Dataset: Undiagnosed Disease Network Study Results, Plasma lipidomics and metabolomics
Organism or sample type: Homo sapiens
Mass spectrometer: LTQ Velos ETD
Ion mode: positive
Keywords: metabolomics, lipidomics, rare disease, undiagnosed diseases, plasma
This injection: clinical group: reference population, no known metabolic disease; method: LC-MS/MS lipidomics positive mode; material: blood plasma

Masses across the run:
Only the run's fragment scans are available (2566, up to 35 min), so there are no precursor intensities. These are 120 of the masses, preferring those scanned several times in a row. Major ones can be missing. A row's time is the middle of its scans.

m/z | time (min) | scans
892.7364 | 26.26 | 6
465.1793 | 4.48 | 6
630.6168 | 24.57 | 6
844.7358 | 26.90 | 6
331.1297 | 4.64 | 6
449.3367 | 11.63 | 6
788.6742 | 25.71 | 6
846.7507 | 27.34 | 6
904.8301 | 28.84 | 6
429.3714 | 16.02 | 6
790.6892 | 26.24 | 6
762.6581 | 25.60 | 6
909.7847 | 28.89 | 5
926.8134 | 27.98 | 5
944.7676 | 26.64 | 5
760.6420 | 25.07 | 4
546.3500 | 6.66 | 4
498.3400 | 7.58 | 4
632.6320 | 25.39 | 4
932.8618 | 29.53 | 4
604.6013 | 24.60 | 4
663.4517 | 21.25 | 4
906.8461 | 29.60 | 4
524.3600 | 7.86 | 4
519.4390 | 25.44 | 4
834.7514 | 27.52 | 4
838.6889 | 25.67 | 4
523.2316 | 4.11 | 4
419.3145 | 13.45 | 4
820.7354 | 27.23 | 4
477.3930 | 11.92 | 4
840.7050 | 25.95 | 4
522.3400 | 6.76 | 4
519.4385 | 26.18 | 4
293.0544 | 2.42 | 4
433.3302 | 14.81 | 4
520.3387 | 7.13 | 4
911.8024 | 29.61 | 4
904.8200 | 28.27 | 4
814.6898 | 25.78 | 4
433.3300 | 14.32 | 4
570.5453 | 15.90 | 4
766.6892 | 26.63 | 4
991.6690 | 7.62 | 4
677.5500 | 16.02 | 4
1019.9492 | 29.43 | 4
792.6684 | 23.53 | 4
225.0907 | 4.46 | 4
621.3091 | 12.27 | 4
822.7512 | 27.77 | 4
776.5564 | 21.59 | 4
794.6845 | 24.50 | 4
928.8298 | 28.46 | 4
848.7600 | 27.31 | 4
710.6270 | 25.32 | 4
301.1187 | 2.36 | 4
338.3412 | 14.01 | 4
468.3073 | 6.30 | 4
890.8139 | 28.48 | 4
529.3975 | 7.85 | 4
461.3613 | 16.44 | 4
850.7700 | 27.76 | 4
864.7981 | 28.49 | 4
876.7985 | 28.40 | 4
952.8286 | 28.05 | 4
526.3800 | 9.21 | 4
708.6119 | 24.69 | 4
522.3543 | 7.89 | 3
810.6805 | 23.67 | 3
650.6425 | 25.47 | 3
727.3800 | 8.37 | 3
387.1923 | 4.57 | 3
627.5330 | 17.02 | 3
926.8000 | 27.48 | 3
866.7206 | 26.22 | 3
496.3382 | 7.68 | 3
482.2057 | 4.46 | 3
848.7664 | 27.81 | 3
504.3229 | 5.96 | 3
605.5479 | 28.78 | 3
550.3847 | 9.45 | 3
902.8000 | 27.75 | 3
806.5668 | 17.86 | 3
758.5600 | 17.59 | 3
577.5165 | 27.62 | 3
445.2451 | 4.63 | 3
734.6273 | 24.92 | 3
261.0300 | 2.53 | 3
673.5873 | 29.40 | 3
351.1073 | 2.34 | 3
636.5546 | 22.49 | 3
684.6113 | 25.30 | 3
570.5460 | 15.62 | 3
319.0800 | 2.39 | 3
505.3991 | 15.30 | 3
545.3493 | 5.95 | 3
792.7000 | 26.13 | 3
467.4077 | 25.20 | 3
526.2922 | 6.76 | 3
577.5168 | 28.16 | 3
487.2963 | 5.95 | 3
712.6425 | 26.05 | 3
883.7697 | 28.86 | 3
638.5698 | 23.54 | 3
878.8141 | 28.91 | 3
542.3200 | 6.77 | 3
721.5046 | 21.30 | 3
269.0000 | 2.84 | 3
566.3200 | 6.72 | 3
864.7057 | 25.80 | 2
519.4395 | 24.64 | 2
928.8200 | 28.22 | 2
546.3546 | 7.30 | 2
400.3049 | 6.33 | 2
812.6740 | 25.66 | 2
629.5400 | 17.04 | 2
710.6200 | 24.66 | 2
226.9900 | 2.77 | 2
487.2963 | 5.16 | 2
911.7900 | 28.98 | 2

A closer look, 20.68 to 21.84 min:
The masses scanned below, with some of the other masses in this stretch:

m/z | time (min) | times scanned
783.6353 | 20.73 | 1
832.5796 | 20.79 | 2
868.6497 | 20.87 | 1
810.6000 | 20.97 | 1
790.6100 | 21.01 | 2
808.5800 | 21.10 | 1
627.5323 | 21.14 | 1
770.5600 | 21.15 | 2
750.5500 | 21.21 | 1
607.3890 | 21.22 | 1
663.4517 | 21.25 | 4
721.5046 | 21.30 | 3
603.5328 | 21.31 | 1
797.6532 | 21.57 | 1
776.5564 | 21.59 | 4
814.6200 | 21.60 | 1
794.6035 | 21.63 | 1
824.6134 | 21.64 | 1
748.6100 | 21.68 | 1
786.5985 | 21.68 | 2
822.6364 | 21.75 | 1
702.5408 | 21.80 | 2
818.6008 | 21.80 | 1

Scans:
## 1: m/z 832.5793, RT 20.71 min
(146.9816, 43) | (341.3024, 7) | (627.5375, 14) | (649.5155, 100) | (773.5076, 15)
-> The ion is C46H84NNaO8P+. Class: Glycerophospholipids.
Peak formulas, by exact mass: m/z 773.5076 C43H75NaO8P+ (loss of C3H9N); m/z 627.5375 C44H69NO+•; m/z 146.9816 C2H5NaO4P+

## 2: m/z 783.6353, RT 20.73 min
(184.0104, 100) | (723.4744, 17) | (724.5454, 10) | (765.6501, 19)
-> Tentative composition C45H88N2O6P+. A better scan would help confirm this.

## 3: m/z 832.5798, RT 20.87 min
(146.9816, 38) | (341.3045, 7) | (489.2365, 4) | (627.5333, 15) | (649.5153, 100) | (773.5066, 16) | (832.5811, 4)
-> Tentatively the lipid PC 38:4 (C46H84NO8P, [M+Na]+).
Peak formulas, by exact mass: m/z 832.5811 C46H84NNaO8P+ precursor; m/z 773.5066 C43H75NaO8P+ (loss of C3H9N); m/z 489.2365 C25H39NaO6P+; m/z 341.3045 C21H41O3+; m/z 146.9816 C2H5NaO4P+

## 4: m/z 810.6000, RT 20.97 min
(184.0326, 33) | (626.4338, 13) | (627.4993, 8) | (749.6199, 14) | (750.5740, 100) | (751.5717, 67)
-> Tentative composition C46H85NO8P+. A better scan would help confirm this.

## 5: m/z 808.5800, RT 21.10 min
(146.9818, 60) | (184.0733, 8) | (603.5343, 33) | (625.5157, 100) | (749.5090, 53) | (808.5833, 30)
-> Tentative composition C44H84NNaO8P+. Class: Glycerophospholipids.
Peak formulas, by exact mass: m/z 808.5833 C44H84NNaO8P+ precursor; m/z 749.5090 C41H75NaO8P+ (loss of C3H9N); m/z 603.5343 C39H71O4+; m/z 146.9818 C2H5NaO4P+

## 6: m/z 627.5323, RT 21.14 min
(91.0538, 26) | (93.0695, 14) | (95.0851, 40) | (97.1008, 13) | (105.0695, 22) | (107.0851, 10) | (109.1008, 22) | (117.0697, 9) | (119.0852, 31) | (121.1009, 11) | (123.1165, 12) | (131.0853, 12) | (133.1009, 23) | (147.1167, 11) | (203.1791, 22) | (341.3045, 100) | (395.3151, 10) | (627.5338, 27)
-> Likely formula C41H72O5 ([M+H-H2O]+, ion C41H71O4+). Class: Glycerolipids.
Peak formulas, by exact mass: m/z 627.5338 C41H71O4+ precursor; m/z 395.3151 C24H43O4+; m/z 341.3045 C21H41O3+; m/z 203.1791 C15H23+; m/z 147.1167 C11H15+; m/z 133.1009 C10H13+; m/z 131.0853 C10H11+; m/z 123.1165 C9H15+; m/z 121.1009 C9H13+; m/z 119.0852 C9H11+; m/z 117.0697 C9H9+; m/z 109.1008 C8H13+; m/z 107.0851 C8H11+; m/z 105.0695 C8H9+; m/z 97.1008 C7H13+; m/z 95.0851 C7H11+; m/z 93.0695 C7H9+; m/z 91.0538 C7H7+

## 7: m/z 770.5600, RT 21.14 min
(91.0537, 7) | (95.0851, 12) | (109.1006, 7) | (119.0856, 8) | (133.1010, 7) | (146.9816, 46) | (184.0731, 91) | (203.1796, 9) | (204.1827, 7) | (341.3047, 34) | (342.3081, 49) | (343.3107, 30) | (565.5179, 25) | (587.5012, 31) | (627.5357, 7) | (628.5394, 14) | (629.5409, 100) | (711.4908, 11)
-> Losses from the precursor: C2H8NO4P to 629.5409. By mass alone: 133.1010 C10H13+, 119.0856 C9H11+, 109.1006 C8H13+, 95.0851 C7H11+, 91.0537 C7H7+. No confident formula. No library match.

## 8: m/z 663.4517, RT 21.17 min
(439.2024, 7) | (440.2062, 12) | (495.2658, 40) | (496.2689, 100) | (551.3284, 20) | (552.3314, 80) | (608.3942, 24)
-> Likely Tris(2,4-di-tert-butylphenyl)phosphate, CC(C)(C)c1ccc(OP(=O)(Oc2ccc(C(C)(C)C)cc2C(C)(C)C)Oc2ccc(C(C)(C)C)cc2C(C)(C)C)c(C(C)(C)C)c1 (C42H63O4P, [M+H]+).

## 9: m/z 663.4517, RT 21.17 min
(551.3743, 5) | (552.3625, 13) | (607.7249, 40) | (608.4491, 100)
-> The ion is C42H64O4P+. A better scan would help confirm this. Some main peaks are unassigned, so the spectrum may be mixed.

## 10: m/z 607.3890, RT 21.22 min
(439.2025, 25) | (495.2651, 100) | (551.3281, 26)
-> Likely formula C38H55O4P ([M+H]+, ion C38H56O4P+).
Peak formulas, by exact mass: m/z 551.3281 C34H48O4P+ (loss of C4H8); m/z 495.2651 C30H40O4P+ (loss of C8H16); m/z 439.2025 C26H32O4P+ (loss of C12H24)
Possible structures for C38H55O4P [M+H]+ (probability): CC(C)(C)c1ccc(OP(=O)(Oc2ccc(C(C)(C)C)cc2C(C)(C)C)Oc2ccc(C(C)(C)C)cc2C(C)(C)C)cc1 (in silico): 16%; (2-tert-butylphenyl) bis(2,4-ditert-butylphenyl) phosphate, CC(C)(C)c1ccc(OP(=O)(Oc2ccccc2C(C)(C)C)Oc2ccc(C(C)(C)C)cc2C(C)(C)C)c(C(C)(C)C)c1: 4%; other: 80%

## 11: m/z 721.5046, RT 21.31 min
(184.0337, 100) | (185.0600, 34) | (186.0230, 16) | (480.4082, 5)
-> Tentative composition C38H73O12+. A better scan would help confirm this. Some main peaks are unassigned, so the spectrum may be mixed.

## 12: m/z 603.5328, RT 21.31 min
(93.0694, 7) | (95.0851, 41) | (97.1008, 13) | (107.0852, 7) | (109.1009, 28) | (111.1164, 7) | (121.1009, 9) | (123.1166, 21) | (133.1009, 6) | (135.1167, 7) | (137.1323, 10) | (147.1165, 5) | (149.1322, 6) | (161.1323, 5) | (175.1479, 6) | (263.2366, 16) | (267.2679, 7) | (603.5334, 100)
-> Likely formula C39H72O5 ([M+H-H2O]+, ion C39H71O4+). Class: Glycerolipids.
Peak formulas, by exact mass: m/z 603.5334 C39H71O4+ precursor; m/z 267.2679 C18H35O+; m/z 263.2366 C18H31O+; m/z 175.1479 C13H19+; m/z 161.1323 C12H17+; m/z 149.1322 C11H17+; m/z 147.1165 C11H15+; m/z 137.1323 C10H17+; m/z 135.1167 C10H15+; m/z 133.1009 C10H13+; m/z 123.1166 C9H15+; m/z 121.1009 C9H13+; m/z 111.1164 C8H15+; m/z 109.1009 C8H13+; m/z 107.0852 C8H11+; m/z 97.1008 C7H13+; m/z 95.0851 C7H11+; m/z 93.0694 C7H9+

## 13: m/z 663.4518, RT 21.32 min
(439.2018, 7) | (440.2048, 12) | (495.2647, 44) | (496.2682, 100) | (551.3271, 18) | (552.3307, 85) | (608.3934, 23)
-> Likely Tris(2,4-di-tert-butylphenyl)phosphate, CC(C)(C)c1ccc(OP(=O)(Oc2ccc(C(C)(C)C)cc2C(C)(C)C)Oc2ccc(C(C)(C)C)cc2C(C)(C)C)c(C(C)(C)C)c1 (C42H63O4P, [M+H]+). Some main peaks are unassigned, so the spectrum may be mixed.

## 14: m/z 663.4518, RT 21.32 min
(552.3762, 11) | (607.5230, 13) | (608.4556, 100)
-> The ion is C42H64O4P+. A better scan would help confirm this. Some main peaks are unassigned, so the spectrum may be mixed.

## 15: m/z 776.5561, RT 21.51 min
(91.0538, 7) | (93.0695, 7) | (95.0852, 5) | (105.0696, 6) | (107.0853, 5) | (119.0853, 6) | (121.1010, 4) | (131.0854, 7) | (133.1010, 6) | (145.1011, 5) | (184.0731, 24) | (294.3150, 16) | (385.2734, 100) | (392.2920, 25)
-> The ion is C45H79NO7P+. Class: Glycerophospholipids.
Peak formulas, by exact mass: m/z 392.2920 C20H43NO4P+; m/z 385.2734 C25H37O3+; m/z 294.3150 C20H40N+; m/z 184.0731 C5H15NO4P+; m/z 145.1011 C11H13+; m/z 133.1010 C10H13+; m/z 131.0854 C10H11+; m/z 121.1010 C9H13+; m/z 119.0853 C9H11+; m/z 107.0853 C8H11+; m/z 105.0696 C8H9+; m/z 95.0852 C7H11+; m/z 93.0695 C7H9+; m/z 91.0538 C7H7+

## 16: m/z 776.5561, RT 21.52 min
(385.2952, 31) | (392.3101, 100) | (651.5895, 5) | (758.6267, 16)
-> The ion is C45H79NO7P+. A better scan would help confirm this.

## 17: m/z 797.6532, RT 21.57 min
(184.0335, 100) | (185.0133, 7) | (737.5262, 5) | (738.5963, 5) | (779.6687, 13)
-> Tentative composition C46H90N2O6P+. A better scan would help confirm this. Some main peaks are unassigned, so the spectrum may be mixed.

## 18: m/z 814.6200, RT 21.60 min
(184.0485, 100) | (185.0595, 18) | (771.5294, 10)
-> Tentative composition C46H87NO8P+. What was isolated is the M+2 isotope of that ion.

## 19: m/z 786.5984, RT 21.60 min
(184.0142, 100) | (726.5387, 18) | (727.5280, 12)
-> Tentative composition C44H85NO8P+. A better scan would help confirm this.

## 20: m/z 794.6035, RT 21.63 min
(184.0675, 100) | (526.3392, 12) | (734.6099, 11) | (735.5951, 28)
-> Tentative composition C46H85NO7P+. Some main peaks are unassigned, so the spectrum may be mixed.

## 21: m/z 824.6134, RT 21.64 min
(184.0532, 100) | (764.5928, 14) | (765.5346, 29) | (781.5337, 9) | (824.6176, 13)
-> Tentative composition C47H87NO8P+. A better scan would help confirm this.

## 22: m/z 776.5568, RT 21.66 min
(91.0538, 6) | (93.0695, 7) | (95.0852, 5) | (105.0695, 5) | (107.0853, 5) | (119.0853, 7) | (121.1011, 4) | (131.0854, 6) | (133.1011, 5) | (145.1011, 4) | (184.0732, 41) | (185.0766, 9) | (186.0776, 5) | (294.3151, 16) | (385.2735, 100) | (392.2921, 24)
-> The ion is C45H79NO7P+. Class: Glycerophospholipids.
Peak formulas, by exact mass: m/z 392.2921 C20H43NO4P+; m/z 385.2735 C25H37O3+; m/z 294.3151 C20H40N+; m/z 184.0732 C5H15NO4P+; m/z 145.1011 C11H13+; m/z 133.1011 C10H13+; m/z 131.0854 C10H11+; m/z 121.1011 C9H13+; m/z 119.0853 C9H11+; m/z 107.0853 C8H11+; m/z 105.0695 C8H9+; m/z 95.0852 C7H11+; m/z 93.0695 C7H9+; m/z 91.0538 C7H7+

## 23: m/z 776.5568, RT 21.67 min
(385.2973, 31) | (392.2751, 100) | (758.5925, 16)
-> Tentative composition C45H79NO7P+. A better scan would help confirm this.

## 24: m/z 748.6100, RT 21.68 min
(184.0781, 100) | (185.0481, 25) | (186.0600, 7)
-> Tentative composition C42H85NO7P+. What was isolated is the M+2 isotope of that ion.

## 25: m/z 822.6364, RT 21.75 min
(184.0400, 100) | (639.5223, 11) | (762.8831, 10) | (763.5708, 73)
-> Tentative composition C48H89NO7P+. A better scan would help confirm this.

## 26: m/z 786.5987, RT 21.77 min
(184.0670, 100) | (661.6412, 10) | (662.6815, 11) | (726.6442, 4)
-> The ion is C44H85NO8P+. A better scan would help confirm this. Some main peaks are unassigned, so the spectrum may be mixed.

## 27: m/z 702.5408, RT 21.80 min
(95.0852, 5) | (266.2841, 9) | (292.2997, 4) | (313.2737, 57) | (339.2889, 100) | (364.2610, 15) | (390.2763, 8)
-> The ion is C39H77NO7P+. Class: Glycerophospholipids.
Peak formulas, by exact mass: m/z 390.2763 C20H41NO4P+; m/z 364.2610 C18H39NO4P+; m/z 339.2889 C21H39O3+; m/z 313.2737 C19H37O3+; m/z 292.2997 C20H38N+; m/z 266.2841 C18H36N+; m/z 95.0852 C7H11+

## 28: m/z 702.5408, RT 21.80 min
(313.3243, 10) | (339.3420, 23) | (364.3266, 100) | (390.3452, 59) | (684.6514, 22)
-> Tentative composition C39H77NO7P+. A better scan would help confirm this.

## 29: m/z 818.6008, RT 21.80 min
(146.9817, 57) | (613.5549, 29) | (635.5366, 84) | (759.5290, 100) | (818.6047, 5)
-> Likely formula C46H86NO7P ([M+Na]+, ion C46H86NNaO7P+).
Peak formulas, by exact mass: m/z 818.6047 C46H86NNaO7P+ precursor; m/z 759.5290 C43H77NaO7P+ (loss of C3H9N); m/z 613.5549 C41H73O3+; m/z 146.9817 C2H5NaO4P+

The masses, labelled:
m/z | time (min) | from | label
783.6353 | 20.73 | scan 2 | tentatively C45H88N2O6P+
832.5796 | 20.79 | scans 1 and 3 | tentatively PC 38:4, C46H84NO8P [M+Na]+
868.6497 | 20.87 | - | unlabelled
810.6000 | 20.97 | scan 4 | tentatively C46H85NO8P+
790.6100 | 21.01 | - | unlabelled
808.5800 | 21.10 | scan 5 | tentatively C44H84NNaO8P+
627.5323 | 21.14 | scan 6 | probably C41H72O5 [M+H-H2O]+
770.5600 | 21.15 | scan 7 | unlabelled
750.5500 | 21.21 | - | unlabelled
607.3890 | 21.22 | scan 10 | probably C38H55O4P [M+H]+
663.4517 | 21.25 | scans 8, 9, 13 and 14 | likely Tris(2,4-di-tert-butylphenyl)phosphate, C42H63O4P [M+H]+, usually a lab contaminant
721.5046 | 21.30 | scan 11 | tentatively C38H73O12+ (the spectrum may be mixed)
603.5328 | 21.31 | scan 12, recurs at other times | probably C39H72O5 [M+H-H2O]+ (perhaps background, or a peak's tail)
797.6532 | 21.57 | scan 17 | tentatively C46H90N2O6P+ (the spectrum may be mixed)
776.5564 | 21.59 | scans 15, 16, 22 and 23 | C45H79NO7P+
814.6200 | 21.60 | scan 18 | perhaps an isotope peak of C46H87NO8P+
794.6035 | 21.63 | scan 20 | tentatively C46H85NO7P+ (the spectrum may be mixed)
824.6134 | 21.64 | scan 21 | tentatively C47H87NO8P+
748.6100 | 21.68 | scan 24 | perhaps an isotope peak of C42H85NO7P+
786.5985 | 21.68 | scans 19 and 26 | tentatively C44H85NO8P+
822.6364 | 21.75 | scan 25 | tentatively C48H89NO7P+
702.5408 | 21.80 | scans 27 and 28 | C39H77NO7P+
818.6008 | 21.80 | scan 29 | probably C46H86NO7P [M+Na]+